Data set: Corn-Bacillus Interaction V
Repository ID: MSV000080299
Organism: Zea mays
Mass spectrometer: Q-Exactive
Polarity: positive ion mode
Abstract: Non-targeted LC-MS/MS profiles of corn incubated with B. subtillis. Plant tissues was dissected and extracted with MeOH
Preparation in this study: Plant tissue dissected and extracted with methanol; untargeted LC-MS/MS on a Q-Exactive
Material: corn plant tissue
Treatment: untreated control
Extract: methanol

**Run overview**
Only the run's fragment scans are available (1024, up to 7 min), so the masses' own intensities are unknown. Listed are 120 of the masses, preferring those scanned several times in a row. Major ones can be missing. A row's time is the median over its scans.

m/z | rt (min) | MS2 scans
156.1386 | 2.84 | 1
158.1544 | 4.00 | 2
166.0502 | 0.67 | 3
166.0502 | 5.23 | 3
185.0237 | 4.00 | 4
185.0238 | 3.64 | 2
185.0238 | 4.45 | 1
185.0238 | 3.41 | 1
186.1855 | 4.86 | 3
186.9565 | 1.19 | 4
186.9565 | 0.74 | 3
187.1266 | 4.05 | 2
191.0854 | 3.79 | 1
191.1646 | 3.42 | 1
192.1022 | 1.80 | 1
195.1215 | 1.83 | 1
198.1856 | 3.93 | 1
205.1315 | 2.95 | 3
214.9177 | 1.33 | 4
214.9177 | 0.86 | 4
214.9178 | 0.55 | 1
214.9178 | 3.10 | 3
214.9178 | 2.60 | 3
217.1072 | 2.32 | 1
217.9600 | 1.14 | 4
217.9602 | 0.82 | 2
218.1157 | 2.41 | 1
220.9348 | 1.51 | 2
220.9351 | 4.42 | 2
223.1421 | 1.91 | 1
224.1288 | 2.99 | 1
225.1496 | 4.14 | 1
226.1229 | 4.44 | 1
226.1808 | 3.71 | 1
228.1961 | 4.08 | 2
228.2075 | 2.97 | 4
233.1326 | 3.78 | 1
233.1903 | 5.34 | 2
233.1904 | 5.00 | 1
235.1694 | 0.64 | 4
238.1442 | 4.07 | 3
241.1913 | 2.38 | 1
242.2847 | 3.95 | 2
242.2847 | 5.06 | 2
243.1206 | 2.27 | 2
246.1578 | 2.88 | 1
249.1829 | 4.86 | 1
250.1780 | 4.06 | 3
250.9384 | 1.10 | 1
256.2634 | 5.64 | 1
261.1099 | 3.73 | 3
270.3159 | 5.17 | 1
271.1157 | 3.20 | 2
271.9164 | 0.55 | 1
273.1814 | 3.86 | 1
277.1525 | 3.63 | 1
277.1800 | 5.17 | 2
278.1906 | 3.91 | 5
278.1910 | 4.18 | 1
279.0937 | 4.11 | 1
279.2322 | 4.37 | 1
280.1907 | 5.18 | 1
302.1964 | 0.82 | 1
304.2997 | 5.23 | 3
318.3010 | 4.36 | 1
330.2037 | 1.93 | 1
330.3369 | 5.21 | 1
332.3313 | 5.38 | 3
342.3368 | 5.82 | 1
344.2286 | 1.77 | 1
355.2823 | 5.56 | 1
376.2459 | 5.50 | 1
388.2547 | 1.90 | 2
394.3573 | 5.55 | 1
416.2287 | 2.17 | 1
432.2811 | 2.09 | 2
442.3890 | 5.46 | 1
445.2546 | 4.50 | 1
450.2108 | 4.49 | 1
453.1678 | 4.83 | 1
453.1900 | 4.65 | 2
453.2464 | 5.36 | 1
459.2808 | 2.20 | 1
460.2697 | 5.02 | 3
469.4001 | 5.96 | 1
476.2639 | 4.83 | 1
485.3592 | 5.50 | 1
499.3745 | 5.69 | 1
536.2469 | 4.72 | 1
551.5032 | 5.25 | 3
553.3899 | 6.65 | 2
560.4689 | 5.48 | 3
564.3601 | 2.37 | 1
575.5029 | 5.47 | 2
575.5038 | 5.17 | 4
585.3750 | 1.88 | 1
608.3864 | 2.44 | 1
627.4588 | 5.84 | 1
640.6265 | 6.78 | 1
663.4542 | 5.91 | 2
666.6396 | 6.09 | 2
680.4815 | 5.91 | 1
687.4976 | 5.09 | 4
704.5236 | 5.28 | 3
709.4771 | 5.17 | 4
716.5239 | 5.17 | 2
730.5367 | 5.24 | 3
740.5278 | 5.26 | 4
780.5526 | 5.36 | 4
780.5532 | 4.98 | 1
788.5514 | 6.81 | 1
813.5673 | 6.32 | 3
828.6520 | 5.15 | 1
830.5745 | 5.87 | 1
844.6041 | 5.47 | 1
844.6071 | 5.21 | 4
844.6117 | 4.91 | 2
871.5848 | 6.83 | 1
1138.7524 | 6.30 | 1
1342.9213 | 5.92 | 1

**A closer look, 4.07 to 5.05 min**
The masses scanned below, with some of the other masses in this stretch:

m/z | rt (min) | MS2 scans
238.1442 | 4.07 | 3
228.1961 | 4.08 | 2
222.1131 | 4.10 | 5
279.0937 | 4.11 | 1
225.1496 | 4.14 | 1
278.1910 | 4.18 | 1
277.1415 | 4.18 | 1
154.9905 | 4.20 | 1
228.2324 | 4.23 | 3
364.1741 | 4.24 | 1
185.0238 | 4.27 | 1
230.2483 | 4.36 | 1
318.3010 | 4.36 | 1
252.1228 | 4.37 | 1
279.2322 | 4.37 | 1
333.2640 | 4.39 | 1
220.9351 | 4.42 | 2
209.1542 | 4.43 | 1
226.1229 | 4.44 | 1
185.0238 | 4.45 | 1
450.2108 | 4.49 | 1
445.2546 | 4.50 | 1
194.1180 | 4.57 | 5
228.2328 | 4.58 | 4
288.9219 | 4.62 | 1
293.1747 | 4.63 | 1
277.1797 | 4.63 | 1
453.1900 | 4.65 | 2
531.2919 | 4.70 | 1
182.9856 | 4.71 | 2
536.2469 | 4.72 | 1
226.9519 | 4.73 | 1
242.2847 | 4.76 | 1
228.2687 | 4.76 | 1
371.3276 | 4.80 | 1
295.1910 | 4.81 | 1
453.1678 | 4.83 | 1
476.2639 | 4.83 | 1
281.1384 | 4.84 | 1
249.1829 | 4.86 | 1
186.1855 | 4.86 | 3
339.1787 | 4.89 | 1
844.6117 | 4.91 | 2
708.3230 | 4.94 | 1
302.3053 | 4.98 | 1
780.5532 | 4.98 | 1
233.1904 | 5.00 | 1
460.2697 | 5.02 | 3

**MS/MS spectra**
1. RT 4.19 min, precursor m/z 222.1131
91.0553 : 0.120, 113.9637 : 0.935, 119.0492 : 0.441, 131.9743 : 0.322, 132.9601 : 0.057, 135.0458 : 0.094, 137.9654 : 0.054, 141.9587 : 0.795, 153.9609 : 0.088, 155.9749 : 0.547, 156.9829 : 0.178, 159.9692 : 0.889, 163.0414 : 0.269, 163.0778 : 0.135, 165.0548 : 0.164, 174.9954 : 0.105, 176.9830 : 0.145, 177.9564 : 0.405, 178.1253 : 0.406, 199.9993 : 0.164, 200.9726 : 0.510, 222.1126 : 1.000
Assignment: Best ion formula, uncertain: C12H16NO3+. A better scan would help confirm this. Some main peaks are unassigned, so the spectrum may be mixed.

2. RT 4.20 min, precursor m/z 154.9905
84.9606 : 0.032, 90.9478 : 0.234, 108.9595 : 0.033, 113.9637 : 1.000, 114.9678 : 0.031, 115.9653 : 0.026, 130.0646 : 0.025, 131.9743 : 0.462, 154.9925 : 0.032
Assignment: Likely inorganic or metal-containing ion.

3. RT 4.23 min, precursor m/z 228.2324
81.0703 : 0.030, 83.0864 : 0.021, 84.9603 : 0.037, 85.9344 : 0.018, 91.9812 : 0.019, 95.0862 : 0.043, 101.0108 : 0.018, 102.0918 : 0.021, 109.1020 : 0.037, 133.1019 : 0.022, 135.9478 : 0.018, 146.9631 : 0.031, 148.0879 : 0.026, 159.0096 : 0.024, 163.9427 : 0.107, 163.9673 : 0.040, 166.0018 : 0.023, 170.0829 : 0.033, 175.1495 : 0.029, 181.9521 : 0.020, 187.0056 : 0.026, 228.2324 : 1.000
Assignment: Composition C14H30NO+; not identified further. A better scan would help confirm this.

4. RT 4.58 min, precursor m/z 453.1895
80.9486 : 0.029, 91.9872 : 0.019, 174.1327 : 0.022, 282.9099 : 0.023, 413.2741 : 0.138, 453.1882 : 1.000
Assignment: Composition C24H30NaO7+; not identified further. This ion alone may not settle the call.

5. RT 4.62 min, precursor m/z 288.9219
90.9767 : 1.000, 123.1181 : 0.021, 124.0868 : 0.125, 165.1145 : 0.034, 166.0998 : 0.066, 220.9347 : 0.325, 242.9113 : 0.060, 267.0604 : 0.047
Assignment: Likely inorganic or metal-containing ion.

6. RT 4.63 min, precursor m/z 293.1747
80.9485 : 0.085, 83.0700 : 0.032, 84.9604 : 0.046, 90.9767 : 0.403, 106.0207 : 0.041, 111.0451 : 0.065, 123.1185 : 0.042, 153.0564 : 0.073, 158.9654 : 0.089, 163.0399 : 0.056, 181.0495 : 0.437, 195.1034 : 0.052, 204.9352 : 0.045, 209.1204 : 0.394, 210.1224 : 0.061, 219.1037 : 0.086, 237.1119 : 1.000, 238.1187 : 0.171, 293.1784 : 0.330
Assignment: Best ion formula, uncertain: C17H25O4+.
Fragment ions: 293.1784 precursor; 237.1119 C13H17O4+; 181.0495 C9H9O4+; 163.0399 C9H7O3+; 111.0451 C6H7O2+

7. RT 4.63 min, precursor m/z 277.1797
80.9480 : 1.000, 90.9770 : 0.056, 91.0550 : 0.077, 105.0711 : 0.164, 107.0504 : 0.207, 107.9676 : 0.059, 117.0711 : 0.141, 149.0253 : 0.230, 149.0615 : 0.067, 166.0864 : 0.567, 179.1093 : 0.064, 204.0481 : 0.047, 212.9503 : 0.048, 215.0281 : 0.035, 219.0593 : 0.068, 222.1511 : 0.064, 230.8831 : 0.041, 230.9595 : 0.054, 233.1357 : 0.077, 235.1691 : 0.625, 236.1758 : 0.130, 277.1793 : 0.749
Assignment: Composition C17H25O3+; not identified further. A better scan would help confirm this.

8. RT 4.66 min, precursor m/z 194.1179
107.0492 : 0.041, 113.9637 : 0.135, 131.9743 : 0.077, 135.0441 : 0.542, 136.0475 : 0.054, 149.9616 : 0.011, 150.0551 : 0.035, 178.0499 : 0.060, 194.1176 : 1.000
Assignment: Best ion formula, uncertain: C11H16NO2+.
Fragment ions: 194.1176 precursor; 150.0551 C8H8NO2+; 135.0441 C8H7O2+; 107.0492 C7H7O+

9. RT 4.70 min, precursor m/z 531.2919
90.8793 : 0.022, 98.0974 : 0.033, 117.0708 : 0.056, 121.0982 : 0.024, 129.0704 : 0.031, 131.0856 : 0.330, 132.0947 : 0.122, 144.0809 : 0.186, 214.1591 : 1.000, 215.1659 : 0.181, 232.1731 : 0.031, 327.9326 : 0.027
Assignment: Formula: undetermined. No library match.

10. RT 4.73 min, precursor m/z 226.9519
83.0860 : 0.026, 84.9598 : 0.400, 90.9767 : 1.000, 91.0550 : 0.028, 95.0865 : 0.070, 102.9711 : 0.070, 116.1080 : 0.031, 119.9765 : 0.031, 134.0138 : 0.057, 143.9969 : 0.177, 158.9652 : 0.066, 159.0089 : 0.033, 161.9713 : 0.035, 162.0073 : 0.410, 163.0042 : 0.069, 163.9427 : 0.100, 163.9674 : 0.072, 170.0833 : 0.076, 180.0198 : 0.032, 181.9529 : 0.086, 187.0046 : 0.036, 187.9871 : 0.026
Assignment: Likely salt cluster ion.

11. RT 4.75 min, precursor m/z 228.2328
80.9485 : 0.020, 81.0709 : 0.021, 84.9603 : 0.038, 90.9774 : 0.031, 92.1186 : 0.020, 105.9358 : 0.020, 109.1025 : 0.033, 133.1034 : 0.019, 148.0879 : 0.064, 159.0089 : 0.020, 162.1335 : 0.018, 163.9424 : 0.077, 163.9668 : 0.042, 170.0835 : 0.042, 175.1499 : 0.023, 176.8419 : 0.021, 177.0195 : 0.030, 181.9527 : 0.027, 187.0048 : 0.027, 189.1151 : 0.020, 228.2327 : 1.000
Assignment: Best ion formula, uncertain: C14H30NO+. A better scan would help confirm this.

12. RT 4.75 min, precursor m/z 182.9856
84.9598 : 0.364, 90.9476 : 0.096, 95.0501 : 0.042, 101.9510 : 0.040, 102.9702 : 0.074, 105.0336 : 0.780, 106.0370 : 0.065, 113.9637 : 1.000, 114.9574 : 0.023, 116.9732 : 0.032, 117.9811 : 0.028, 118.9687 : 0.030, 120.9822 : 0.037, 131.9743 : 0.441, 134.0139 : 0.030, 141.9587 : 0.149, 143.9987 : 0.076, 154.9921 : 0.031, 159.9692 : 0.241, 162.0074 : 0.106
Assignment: Likely inorganic or metal-containing ion.

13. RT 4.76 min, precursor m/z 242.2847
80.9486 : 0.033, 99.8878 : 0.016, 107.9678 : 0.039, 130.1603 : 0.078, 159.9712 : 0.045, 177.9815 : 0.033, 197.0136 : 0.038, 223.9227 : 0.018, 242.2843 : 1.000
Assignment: Best ion formula, uncertain: C16H36N+. A better scan would help confirm this.

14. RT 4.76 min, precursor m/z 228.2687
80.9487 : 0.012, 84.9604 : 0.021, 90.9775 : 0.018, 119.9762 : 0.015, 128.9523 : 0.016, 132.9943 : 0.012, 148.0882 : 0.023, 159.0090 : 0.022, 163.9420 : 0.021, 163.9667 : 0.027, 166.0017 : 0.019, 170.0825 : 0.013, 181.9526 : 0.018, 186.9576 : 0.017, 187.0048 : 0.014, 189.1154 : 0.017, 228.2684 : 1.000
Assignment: Best ion formula, uncertain: C15H34N+. A better scan would help confirm this.

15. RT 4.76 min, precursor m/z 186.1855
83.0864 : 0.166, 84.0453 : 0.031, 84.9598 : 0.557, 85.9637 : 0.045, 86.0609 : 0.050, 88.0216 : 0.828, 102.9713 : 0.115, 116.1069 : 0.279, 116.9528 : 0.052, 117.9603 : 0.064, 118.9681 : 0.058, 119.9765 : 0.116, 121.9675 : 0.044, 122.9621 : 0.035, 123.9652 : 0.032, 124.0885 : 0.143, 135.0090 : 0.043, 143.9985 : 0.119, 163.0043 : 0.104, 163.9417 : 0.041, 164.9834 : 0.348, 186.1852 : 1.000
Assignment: Composition C11H24NO+; not identified further. A better scan would help confirm this. Some main peaks are unassigned, so the spectrum may be mixed.

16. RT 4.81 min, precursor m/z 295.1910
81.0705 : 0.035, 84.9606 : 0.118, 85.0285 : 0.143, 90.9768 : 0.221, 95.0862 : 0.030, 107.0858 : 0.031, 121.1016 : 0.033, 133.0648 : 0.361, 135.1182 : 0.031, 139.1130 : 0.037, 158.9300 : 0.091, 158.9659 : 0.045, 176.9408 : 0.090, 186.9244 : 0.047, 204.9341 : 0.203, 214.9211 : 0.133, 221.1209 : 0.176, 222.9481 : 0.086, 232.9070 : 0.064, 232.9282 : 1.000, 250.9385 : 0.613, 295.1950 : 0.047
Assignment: Best ion formula, uncertain: C17H27O4+. The call may need more than this one scan. Some main peaks are unassigned, so the spectrum may be mixed.

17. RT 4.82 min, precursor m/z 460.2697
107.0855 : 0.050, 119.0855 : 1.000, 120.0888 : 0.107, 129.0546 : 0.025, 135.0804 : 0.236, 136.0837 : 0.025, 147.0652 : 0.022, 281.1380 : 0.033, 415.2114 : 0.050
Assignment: C26H38NO6+; most likely C26H34O6 as [M+NH4]+. No structure assigned. A better scan would help confirm this.
Fragment ions: 415.2114 C24H31O6+; 135.0804 C9H11O+; 119.0855 C9H11+; 107.0855 C8H11+

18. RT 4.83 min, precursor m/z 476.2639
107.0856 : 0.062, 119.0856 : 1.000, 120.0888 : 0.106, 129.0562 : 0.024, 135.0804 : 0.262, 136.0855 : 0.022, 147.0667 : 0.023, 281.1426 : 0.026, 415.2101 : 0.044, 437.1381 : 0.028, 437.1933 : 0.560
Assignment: Formula: undetermined. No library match.

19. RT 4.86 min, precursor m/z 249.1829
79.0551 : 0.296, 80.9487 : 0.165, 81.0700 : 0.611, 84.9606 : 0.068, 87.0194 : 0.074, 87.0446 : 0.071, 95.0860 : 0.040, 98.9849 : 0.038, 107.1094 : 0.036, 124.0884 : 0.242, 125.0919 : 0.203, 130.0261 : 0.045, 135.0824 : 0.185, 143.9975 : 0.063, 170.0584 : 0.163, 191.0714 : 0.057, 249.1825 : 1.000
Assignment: C14H26NaO2+; most likely C14H26O2 as [M+Na]+. No structure assigned. This ion alone may not settle the call.
Fragment ions: 249.1825 precursor; 95.0860 C7H11+; 87.0446 C4H7O2+; 81.0700 C6H9+; 79.0551 C6H7+

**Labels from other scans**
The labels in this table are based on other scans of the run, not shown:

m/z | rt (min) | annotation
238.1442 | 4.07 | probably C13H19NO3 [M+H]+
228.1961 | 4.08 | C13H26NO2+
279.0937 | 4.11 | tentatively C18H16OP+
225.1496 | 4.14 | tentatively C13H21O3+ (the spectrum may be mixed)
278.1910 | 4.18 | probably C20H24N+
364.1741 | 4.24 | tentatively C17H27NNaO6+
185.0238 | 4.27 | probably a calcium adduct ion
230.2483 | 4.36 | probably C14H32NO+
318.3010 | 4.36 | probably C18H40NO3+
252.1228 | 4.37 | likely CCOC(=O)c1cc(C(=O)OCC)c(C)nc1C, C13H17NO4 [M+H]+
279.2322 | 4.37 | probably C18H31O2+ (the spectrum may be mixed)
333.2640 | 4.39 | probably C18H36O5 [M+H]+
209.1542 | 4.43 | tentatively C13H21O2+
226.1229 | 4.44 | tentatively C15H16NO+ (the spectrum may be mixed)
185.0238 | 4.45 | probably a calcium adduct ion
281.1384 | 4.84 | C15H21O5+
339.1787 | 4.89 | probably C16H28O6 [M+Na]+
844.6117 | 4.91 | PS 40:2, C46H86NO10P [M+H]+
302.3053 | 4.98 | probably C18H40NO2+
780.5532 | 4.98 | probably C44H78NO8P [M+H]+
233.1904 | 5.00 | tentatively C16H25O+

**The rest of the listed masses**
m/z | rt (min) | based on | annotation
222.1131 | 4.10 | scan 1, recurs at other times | tentatively C12H16NO3+ (the spectrum may be mixed) (perhaps background, or a peak's tail)
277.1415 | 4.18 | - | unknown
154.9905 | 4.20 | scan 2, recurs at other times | probably an inorganic or metal-containing ion (perhaps background, or a peak's tail)
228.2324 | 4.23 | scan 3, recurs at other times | probably C14H30NO+ (perhaps background, or a peak's tail)
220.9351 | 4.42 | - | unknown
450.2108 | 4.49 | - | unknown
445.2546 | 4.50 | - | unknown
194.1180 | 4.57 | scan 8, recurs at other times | tentatively C11H16NO2+ (perhaps background, or a peak's tail)
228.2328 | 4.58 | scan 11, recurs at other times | tentatively C14H30NO+ (perhaps background, or a peak's tail)
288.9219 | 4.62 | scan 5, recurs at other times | probably an inorganic or metal-containing ion (perhaps background, or a peak's tail)
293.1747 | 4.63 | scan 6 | tentatively C17H25O4+
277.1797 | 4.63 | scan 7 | probably C17H25O3+
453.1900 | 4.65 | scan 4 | probably C24H30NaO7+
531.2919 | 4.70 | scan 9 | unknown
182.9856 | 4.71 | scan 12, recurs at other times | probably an inorganic or metal-containing ion (perhaps background, or a peak's tail)
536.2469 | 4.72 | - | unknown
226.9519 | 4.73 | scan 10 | probably a salt cluster ion
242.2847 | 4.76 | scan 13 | tentatively C16H36N+
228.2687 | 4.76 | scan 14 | tentatively C15H34N+
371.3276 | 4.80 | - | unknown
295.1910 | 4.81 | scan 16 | tentatively C17H27O4+ (the spectrum may be mixed)
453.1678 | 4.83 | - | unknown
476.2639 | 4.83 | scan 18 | unknown
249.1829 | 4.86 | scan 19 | probably C14H26O2 [M+Na]+
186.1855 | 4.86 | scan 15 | probably C11H24NO+ (the spectrum may be mixed)
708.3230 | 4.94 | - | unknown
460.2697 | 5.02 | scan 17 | probably C26H34O6 [M+NH4]+